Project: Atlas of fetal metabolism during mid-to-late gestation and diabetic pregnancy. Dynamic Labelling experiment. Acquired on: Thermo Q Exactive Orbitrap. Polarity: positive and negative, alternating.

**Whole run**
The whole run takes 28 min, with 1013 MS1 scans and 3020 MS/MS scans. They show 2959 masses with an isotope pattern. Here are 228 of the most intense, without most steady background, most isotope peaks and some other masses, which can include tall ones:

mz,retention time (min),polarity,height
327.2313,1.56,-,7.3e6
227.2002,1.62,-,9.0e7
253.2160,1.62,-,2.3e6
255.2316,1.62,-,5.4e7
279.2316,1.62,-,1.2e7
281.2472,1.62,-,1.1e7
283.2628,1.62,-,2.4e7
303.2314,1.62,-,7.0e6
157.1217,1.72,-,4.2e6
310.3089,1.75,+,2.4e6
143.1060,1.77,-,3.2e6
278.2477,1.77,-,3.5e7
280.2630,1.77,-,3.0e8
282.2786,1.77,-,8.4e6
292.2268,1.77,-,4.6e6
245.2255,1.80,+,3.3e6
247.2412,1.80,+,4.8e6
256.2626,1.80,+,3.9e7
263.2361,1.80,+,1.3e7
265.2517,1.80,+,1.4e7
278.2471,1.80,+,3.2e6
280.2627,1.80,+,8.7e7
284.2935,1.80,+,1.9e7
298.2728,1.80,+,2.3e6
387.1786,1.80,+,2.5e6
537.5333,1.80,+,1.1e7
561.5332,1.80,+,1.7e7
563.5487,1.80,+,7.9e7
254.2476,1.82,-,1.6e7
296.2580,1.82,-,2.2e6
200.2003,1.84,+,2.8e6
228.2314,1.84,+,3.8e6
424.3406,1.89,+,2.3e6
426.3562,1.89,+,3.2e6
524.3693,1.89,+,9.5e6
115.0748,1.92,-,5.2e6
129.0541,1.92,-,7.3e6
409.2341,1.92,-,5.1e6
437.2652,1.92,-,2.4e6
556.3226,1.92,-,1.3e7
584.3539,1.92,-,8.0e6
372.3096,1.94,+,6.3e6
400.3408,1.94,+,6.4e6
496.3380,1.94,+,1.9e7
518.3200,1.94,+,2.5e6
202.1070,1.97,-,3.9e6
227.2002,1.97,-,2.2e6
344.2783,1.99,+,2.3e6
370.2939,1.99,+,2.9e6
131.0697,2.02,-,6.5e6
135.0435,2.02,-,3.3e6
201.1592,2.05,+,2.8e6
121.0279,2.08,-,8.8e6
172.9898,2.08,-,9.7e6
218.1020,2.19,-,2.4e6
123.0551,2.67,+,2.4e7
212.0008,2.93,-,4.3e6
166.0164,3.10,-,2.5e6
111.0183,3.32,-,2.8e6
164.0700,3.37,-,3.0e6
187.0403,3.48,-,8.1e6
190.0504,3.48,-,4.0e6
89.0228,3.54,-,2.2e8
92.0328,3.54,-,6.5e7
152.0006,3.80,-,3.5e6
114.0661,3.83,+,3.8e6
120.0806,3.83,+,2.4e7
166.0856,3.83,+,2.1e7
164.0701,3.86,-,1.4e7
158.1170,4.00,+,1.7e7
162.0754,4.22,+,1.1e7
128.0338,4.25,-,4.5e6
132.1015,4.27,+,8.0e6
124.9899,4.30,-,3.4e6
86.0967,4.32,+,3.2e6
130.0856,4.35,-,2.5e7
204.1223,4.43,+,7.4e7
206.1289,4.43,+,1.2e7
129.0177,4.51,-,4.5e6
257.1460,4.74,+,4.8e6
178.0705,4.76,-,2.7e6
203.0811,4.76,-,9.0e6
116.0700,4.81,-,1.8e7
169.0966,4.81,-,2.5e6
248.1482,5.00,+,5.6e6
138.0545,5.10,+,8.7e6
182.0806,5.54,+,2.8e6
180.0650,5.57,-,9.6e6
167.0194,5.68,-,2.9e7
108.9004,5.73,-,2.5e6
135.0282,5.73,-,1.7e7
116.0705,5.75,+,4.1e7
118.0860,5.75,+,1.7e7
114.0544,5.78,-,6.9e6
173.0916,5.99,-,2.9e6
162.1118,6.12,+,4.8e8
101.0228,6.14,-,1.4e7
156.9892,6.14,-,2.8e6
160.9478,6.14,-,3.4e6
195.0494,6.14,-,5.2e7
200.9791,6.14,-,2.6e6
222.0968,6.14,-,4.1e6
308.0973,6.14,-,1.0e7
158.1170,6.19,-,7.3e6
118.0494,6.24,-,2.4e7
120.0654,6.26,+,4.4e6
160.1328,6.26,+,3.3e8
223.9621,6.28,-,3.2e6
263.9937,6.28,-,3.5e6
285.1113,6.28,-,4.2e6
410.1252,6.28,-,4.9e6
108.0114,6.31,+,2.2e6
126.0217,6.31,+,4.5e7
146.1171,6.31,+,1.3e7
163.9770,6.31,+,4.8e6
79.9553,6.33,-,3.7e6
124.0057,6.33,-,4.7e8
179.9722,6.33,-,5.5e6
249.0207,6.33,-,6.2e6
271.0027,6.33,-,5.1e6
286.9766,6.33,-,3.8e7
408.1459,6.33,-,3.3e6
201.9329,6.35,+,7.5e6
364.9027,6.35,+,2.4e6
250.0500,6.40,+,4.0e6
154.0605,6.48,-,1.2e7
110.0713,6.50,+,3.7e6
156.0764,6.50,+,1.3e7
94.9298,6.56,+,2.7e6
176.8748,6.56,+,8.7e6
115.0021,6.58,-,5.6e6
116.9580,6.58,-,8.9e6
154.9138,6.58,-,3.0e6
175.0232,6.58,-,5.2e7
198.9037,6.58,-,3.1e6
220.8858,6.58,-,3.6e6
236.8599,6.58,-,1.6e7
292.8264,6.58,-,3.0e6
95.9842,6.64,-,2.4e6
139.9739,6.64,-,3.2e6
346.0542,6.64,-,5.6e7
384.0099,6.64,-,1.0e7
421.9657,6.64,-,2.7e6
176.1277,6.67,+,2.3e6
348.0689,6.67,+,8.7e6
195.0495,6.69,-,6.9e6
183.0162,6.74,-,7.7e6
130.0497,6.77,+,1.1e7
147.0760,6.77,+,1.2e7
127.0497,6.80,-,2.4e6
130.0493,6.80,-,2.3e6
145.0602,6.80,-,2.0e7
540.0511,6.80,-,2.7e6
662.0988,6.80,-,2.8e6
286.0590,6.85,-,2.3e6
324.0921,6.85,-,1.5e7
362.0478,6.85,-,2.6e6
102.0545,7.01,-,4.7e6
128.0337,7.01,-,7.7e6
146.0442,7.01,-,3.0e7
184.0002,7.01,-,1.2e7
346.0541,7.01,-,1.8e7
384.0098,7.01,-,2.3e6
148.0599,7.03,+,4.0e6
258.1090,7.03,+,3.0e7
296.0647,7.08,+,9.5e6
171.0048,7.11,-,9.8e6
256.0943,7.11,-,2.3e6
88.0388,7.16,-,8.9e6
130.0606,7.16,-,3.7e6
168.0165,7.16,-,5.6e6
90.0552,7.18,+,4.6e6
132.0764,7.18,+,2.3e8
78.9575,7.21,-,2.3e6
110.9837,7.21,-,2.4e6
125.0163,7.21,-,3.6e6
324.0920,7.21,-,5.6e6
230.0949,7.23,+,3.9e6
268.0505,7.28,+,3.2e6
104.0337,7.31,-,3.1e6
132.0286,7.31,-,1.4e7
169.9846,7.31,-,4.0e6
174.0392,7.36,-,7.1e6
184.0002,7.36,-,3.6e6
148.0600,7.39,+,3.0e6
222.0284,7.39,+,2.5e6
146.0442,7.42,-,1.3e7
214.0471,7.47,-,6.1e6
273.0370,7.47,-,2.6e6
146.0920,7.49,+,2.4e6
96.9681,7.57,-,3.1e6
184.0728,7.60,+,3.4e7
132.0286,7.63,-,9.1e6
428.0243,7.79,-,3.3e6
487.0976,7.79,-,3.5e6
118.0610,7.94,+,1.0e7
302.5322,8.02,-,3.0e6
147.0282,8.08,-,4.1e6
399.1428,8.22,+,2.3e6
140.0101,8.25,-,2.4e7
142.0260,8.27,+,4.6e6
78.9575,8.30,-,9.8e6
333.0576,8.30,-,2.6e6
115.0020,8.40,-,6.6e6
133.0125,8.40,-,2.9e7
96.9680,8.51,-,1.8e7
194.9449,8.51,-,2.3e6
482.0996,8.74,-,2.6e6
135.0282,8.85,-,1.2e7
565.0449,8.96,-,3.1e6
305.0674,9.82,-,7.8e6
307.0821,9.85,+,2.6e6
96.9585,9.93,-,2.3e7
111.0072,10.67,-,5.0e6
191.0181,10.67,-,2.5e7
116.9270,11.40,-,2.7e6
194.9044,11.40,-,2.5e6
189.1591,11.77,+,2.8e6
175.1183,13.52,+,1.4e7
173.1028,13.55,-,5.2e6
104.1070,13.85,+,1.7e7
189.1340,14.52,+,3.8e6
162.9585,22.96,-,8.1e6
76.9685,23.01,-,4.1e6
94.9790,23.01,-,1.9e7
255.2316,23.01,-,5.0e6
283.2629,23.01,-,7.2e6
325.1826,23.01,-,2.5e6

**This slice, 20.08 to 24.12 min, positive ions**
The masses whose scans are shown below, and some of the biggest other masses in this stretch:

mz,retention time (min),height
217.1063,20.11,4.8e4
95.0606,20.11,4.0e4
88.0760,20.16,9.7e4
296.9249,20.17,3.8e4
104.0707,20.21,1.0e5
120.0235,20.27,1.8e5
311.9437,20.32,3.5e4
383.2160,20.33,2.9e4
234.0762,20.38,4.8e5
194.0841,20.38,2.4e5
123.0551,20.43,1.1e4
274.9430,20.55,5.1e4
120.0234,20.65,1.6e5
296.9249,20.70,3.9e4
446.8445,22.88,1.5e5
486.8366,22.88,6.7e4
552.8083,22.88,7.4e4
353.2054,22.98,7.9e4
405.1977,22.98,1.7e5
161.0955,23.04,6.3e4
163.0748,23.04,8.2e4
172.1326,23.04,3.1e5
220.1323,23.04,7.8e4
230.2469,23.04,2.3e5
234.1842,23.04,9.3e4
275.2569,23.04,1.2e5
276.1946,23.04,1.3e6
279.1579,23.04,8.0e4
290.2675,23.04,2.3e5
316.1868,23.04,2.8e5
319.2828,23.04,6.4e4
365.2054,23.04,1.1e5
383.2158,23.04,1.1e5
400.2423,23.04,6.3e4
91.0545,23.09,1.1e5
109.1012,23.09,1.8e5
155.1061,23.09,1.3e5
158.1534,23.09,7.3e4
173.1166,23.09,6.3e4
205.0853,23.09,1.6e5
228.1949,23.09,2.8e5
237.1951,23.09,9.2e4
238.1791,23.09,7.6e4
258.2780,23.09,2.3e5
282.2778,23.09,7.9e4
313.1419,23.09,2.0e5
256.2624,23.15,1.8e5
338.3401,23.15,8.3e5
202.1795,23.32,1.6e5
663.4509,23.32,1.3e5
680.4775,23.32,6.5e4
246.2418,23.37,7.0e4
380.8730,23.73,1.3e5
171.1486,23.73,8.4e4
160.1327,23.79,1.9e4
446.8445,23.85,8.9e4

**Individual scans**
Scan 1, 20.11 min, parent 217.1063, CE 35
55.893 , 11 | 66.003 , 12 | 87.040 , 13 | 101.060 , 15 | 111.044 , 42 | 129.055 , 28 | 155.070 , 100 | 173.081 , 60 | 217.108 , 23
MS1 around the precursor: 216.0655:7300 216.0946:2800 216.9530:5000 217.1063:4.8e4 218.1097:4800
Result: [M+H]+ of C10H16O5; a weak lead is Lactone G (AA-DEG), O=C1CCCCC(=O)OCCOCCO1 or something close to it.
Chance of each structure for C10H16O5 [M+H]+: Lactone G (AA-DEG), O=C1CCCCC(=O)OCCOCCO1: 0.30 | other: 0.70
Assigned peaks: 101.060 = C5H9O2+ | 111.044 = C6H7O2+ | 129.055 = C6H9O3+ (loss of C4H8O2) | 155.070 = C8H11O3+ (loss of C2H6O2) | 173.081 = C8H13O4+ (loss of C2H4O) | 217.108 = precursor

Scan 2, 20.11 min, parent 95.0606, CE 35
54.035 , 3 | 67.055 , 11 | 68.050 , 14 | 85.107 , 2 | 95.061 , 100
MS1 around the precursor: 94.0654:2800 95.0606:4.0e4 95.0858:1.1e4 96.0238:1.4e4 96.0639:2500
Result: Ion C5H7N2+, likely [M+H]+ of C5H6N2; structure open.
Chance of each structure for C5H6N2 [M+H]+: 2-methylpyrazine, Cc1cnccn1: 0.18 | 1-Vinylimidazole, C=Cn1ccnc1: 0.07 | other: 0.75
Assigned peaks: 54.035 = C3H4N+ (loss of C2H3N) | 68.050 = C4H6N+ (loss of HCN) | 95.061 = precursor

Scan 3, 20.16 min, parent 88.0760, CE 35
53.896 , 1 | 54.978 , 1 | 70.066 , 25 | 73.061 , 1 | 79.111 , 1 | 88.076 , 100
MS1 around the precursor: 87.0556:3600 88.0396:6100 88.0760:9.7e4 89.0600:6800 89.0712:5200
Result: Ranked ion formulas (unconfirmed): C4H10NO+, score 0.58. If right, neutral C4H9NO, [M+H]+. Neutral losses: H2O to 70.066. Fragments with one fitting formula: 70.066 C4H8N+.

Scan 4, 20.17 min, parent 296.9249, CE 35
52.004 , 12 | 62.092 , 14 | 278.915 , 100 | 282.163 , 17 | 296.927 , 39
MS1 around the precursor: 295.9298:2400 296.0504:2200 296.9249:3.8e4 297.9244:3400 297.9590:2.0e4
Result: Ion formula probably C5H7NaO7PS2+. A better scan would help confirm this.
Assigned peaks: 278.915 = C5H5NaO6PS2+ (loss of H2O) | 296.927 = precursor

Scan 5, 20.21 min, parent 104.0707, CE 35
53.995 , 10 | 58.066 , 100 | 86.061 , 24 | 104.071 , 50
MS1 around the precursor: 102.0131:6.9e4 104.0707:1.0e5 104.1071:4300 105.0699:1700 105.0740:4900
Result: Ion formula probably C4H10NO2+.
Chance of each structure for C4H9NO2 [M+H]+: 2-(dimethylamino)-2-hydroxyacetaldehyde, CN(C)C(O)C=O: 0.08 | Dimethylglycine, CN(C)CC(=O)O: 0.08 | N-methyl-2-oxopropan-1-amine oxide, CC(=O)C[NH+](C)[O-]: 0.06 | N-Ethylglycine, CCNCC(=O)O: 0.04 | 1-amino-3-hydroxybutan-2-one, CC(O)C(=O)CN (in silico): 0.03 | other: 0.71
Assigned peaks: 58.066 = C3H8N+ (loss of CH2O2) | 86.061 = C4H8NO+ (loss of H2O) | 104.071 = precursor

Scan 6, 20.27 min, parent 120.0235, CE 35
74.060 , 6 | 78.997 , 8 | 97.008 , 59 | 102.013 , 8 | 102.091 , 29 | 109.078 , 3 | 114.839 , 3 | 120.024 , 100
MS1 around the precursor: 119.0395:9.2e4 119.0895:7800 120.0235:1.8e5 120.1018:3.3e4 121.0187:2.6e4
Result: Neutral losses: H2O to 102.013.

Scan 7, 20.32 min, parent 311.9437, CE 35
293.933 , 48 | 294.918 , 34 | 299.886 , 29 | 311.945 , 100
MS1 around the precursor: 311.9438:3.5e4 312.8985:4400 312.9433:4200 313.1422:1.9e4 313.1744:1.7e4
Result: Reads as inorganic or metal-containing ion. A better scan would help confirm this.

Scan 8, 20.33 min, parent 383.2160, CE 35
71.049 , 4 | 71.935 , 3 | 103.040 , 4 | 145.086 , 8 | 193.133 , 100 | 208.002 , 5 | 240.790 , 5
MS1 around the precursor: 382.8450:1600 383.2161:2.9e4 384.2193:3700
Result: Ranked ion formulas (unconfirmed): C19H31N2O6+, score 0.64. If right, neutral C19H30N2O6, [M+H]+. If C19H31N2O6+: fragment formulas: 193.133 C11H17N2O+, 145.086 C7H13O3+, 103.040 C4H7O3+, 71.049 C4H7O+.

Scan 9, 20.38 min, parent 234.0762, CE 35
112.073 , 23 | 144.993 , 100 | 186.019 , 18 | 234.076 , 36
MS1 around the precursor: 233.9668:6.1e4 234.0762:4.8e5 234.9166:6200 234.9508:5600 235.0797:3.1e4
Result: [M+Na]+ of C7H17NO4S; best candidate, uncertain: C[N+](C)(CCO)CCCS(=O)(=O)[O-]. Likely class: Organic sulfonic acids and derivatives.
Chance of each structure for C7H17NO4S [M+Na]+: C[N+](C)(CCO)CCCS(=O)(=O)[O-]: 0.53 | other: 0.47
Assigned peaks: 112.073 = C4H11NNaO+ | 144.993 = C3H6NaO3S+ (loss of C4H11NO) | 234.076 = precursor

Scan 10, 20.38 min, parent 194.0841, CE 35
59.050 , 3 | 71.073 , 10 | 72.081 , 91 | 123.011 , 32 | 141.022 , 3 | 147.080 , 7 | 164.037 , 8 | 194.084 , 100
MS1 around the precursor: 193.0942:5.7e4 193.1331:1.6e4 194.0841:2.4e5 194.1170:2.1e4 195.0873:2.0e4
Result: Ion formula probably C7H16NO3S+.
Assigned peaks: 72.081 = C4H10N+ | 123.011 = C3H7O3S+ (loss of C4H9N) | 164.037 = C5H10NO3S+ (loss of C2H6) | 194.084 = precursor

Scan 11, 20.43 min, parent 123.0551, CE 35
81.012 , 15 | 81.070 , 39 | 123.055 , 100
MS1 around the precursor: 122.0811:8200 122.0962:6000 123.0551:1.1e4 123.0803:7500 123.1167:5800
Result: Ion formula C6H7N2O+; adduct and structure open. A better scan would help confirm this. The spectrum may be mixed.

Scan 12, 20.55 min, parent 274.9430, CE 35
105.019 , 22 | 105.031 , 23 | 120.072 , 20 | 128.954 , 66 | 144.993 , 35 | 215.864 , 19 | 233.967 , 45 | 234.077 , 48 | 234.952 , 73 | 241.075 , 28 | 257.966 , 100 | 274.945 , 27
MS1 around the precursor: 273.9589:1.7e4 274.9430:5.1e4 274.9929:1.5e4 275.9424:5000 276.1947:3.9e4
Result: Reads as inorganic or metal-containing ion.

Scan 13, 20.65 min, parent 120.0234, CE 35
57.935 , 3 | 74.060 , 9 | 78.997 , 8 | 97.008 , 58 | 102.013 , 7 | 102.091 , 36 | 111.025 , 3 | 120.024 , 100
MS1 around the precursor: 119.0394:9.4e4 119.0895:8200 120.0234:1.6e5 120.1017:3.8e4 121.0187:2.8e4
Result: Neutral losses: H2O to 102.013.

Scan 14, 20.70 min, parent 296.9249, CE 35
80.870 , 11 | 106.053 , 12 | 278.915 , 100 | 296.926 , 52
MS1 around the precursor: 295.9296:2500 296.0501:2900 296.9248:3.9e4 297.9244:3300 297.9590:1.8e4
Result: Ion formula probably C5H7NaO7PS2+. A better scan would help confirm this.
Assigned peaks: 278.915 = C5H5NaO6PS2+ (loss of H2O) | 296.926 = precursor

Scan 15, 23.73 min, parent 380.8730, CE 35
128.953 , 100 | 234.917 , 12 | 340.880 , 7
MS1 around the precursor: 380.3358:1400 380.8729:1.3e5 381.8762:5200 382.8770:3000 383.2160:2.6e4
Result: Reads as inorganic or metal-containing ion.

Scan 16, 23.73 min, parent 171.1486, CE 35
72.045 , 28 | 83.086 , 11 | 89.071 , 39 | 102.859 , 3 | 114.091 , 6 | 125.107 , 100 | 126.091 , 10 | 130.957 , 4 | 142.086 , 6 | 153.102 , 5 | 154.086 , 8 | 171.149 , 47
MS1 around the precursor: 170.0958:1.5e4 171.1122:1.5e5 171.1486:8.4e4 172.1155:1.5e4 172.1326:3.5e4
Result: Ion C9H19N2O+, likely [M+H]+ of C9H18N2O; structure open. The spectrum may be mixed.
Assigned peaks: 72.045 = C3H6NO+ (loss of C6H13N) | 83.086 = C6H11+ (loss of C3H8N2O) | 89.071 = C3H9N2O+ (loss of C6H10) | 114.091 = C6H12NO+ (loss of C3H7N) | 125.107 = C7H13N2+ (loss of C2H6O) | 126.091 = C7H12NO+ (loss of C2H7N) | 171.149 = precursor

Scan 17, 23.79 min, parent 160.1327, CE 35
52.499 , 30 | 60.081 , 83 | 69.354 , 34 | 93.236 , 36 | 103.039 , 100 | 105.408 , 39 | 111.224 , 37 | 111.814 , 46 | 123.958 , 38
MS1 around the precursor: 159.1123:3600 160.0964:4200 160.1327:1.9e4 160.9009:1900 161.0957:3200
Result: Ion formula probably C8H18NO2+. Much of the strong signal is not assigned to this ion.

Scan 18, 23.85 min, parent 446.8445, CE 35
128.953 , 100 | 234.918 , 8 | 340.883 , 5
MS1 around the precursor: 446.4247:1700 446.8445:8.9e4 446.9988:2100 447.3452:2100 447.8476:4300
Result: Reads as inorganic or metal-containing ion.

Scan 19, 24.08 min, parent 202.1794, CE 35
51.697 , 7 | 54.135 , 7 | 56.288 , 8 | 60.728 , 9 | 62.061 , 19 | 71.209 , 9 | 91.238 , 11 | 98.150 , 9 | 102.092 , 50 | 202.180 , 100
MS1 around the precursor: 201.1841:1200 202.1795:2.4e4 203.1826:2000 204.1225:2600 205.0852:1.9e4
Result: [M+H]+ of C11H23NO2; probably 4-Hydroxy-1-(2-hydroxyethyl)-2,2,6,6-tetramethylpiperidine, CC1(C)CC(O)CC(C)(C)N1CCO or a near isomer.
Chance of each structure for C11H23NO2 [M+H]+: 4-Hydroxy-1-(2-hydroxyethyl)-2,2,6,6-tetramethylpiperidine, CC1(C)CC(O)CC(C)(C)N1CCO: 0.35 | other: 0.65
Assigned peaks: 62.061 = C2H8NO+ | 102.092 = C5H12NO+ | 202.180 = precursor

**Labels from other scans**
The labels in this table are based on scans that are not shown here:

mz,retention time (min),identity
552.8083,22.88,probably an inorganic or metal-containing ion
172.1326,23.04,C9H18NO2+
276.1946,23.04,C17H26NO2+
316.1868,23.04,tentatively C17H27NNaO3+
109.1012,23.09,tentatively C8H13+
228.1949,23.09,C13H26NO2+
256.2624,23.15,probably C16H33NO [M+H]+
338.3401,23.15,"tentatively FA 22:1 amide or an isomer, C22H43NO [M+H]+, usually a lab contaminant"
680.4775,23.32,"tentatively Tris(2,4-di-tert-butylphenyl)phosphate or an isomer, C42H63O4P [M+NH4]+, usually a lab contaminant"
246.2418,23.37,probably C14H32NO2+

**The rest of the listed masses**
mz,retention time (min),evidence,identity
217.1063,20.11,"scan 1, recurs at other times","tentatively Lactone G (AA-DEG) or an isomer, C10H16O5 [M+H]+, usually a lab contaminant (perhaps background, or a peak's tail)"
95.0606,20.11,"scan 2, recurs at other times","probably C5H6N2 [M+H]+ (perhaps background, or a peak's tail)"
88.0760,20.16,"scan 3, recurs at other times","no label (perhaps background, or a peak's tail)"
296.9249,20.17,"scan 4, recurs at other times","tentatively C5H7NaO7PS2+ (perhaps background, or a peak's tail)"
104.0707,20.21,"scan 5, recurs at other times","tentatively C4H10NO2+ (perhaps background, or a peak's tail)"
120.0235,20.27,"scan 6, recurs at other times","no label (perhaps background, or a peak's tail)"
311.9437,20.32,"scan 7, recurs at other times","probably an inorganic or metal-containing ion (perhaps background, or a peak's tail)"
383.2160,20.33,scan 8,no label
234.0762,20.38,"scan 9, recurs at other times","tentatively C[N+](C)(CCO)CCCS(=O)(=O)[O-], C7H17NO4S [M+Na]+, usually a lab contaminant (perhaps background, or a peak's tail)"
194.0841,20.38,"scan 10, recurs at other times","tentatively C7H16NO3S+ (perhaps background, or a peak's tail)"
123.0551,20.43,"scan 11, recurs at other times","probably C6H7N2O+ (the spectrum may be mixed) (perhaps background, or a peak's tail)"
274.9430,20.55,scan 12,probably an inorganic or metal-containing ion
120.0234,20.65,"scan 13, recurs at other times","no label (perhaps background, or a peak's tail)"
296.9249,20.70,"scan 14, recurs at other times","tentatively C5H7NaO7PS2+ (perhaps background, or a peak's tail)"
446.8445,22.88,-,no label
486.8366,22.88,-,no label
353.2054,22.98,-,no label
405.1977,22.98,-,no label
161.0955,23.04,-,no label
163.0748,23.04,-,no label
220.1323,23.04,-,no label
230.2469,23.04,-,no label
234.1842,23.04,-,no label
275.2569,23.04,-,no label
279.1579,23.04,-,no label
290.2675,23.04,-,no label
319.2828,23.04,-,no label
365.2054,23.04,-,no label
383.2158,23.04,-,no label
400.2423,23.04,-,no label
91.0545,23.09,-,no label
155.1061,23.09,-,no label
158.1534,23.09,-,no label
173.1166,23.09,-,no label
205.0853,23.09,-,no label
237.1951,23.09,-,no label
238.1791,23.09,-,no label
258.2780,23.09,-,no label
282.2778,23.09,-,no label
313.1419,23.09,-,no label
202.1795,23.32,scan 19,"likely 4-Hydroxy-1-(2-hydroxyethyl)-2,2,6,6-tetramethylpiperidine or an isomer, C11H23NO2 [M+H]+, usually a lab contaminant"
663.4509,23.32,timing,"probably [M+H]+ of the molecule that gives 680.4775 (tentatively Tris(2,4-di-tert-butylphenyl)phosphate or an isomer), usually a lab contaminant"
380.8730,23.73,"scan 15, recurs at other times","probably an inorganic or metal-containing ion (perhaps background, or a peak's tail)"
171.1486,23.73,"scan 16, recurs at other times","probably C9H18N2O [M+H]+ (the spectrum may be mixed) (perhaps background, or a peak's tail)"
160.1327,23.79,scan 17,tentatively C8H18NO2+ (the spectrum may be mixed)
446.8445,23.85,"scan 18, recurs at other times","probably an inorganic or metal-containing ion (perhaps background, or a peak's tail)"

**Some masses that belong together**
- At 23.32 min, 2 masses probably come from one molecule, tentatively Tris(2,4-di-tert-butylphenyl)phosphate or an isomer (C42H63O4P), usually a lab contaminant: 680.4775 [M+NH4]+ and 663.4509 [M+H]+.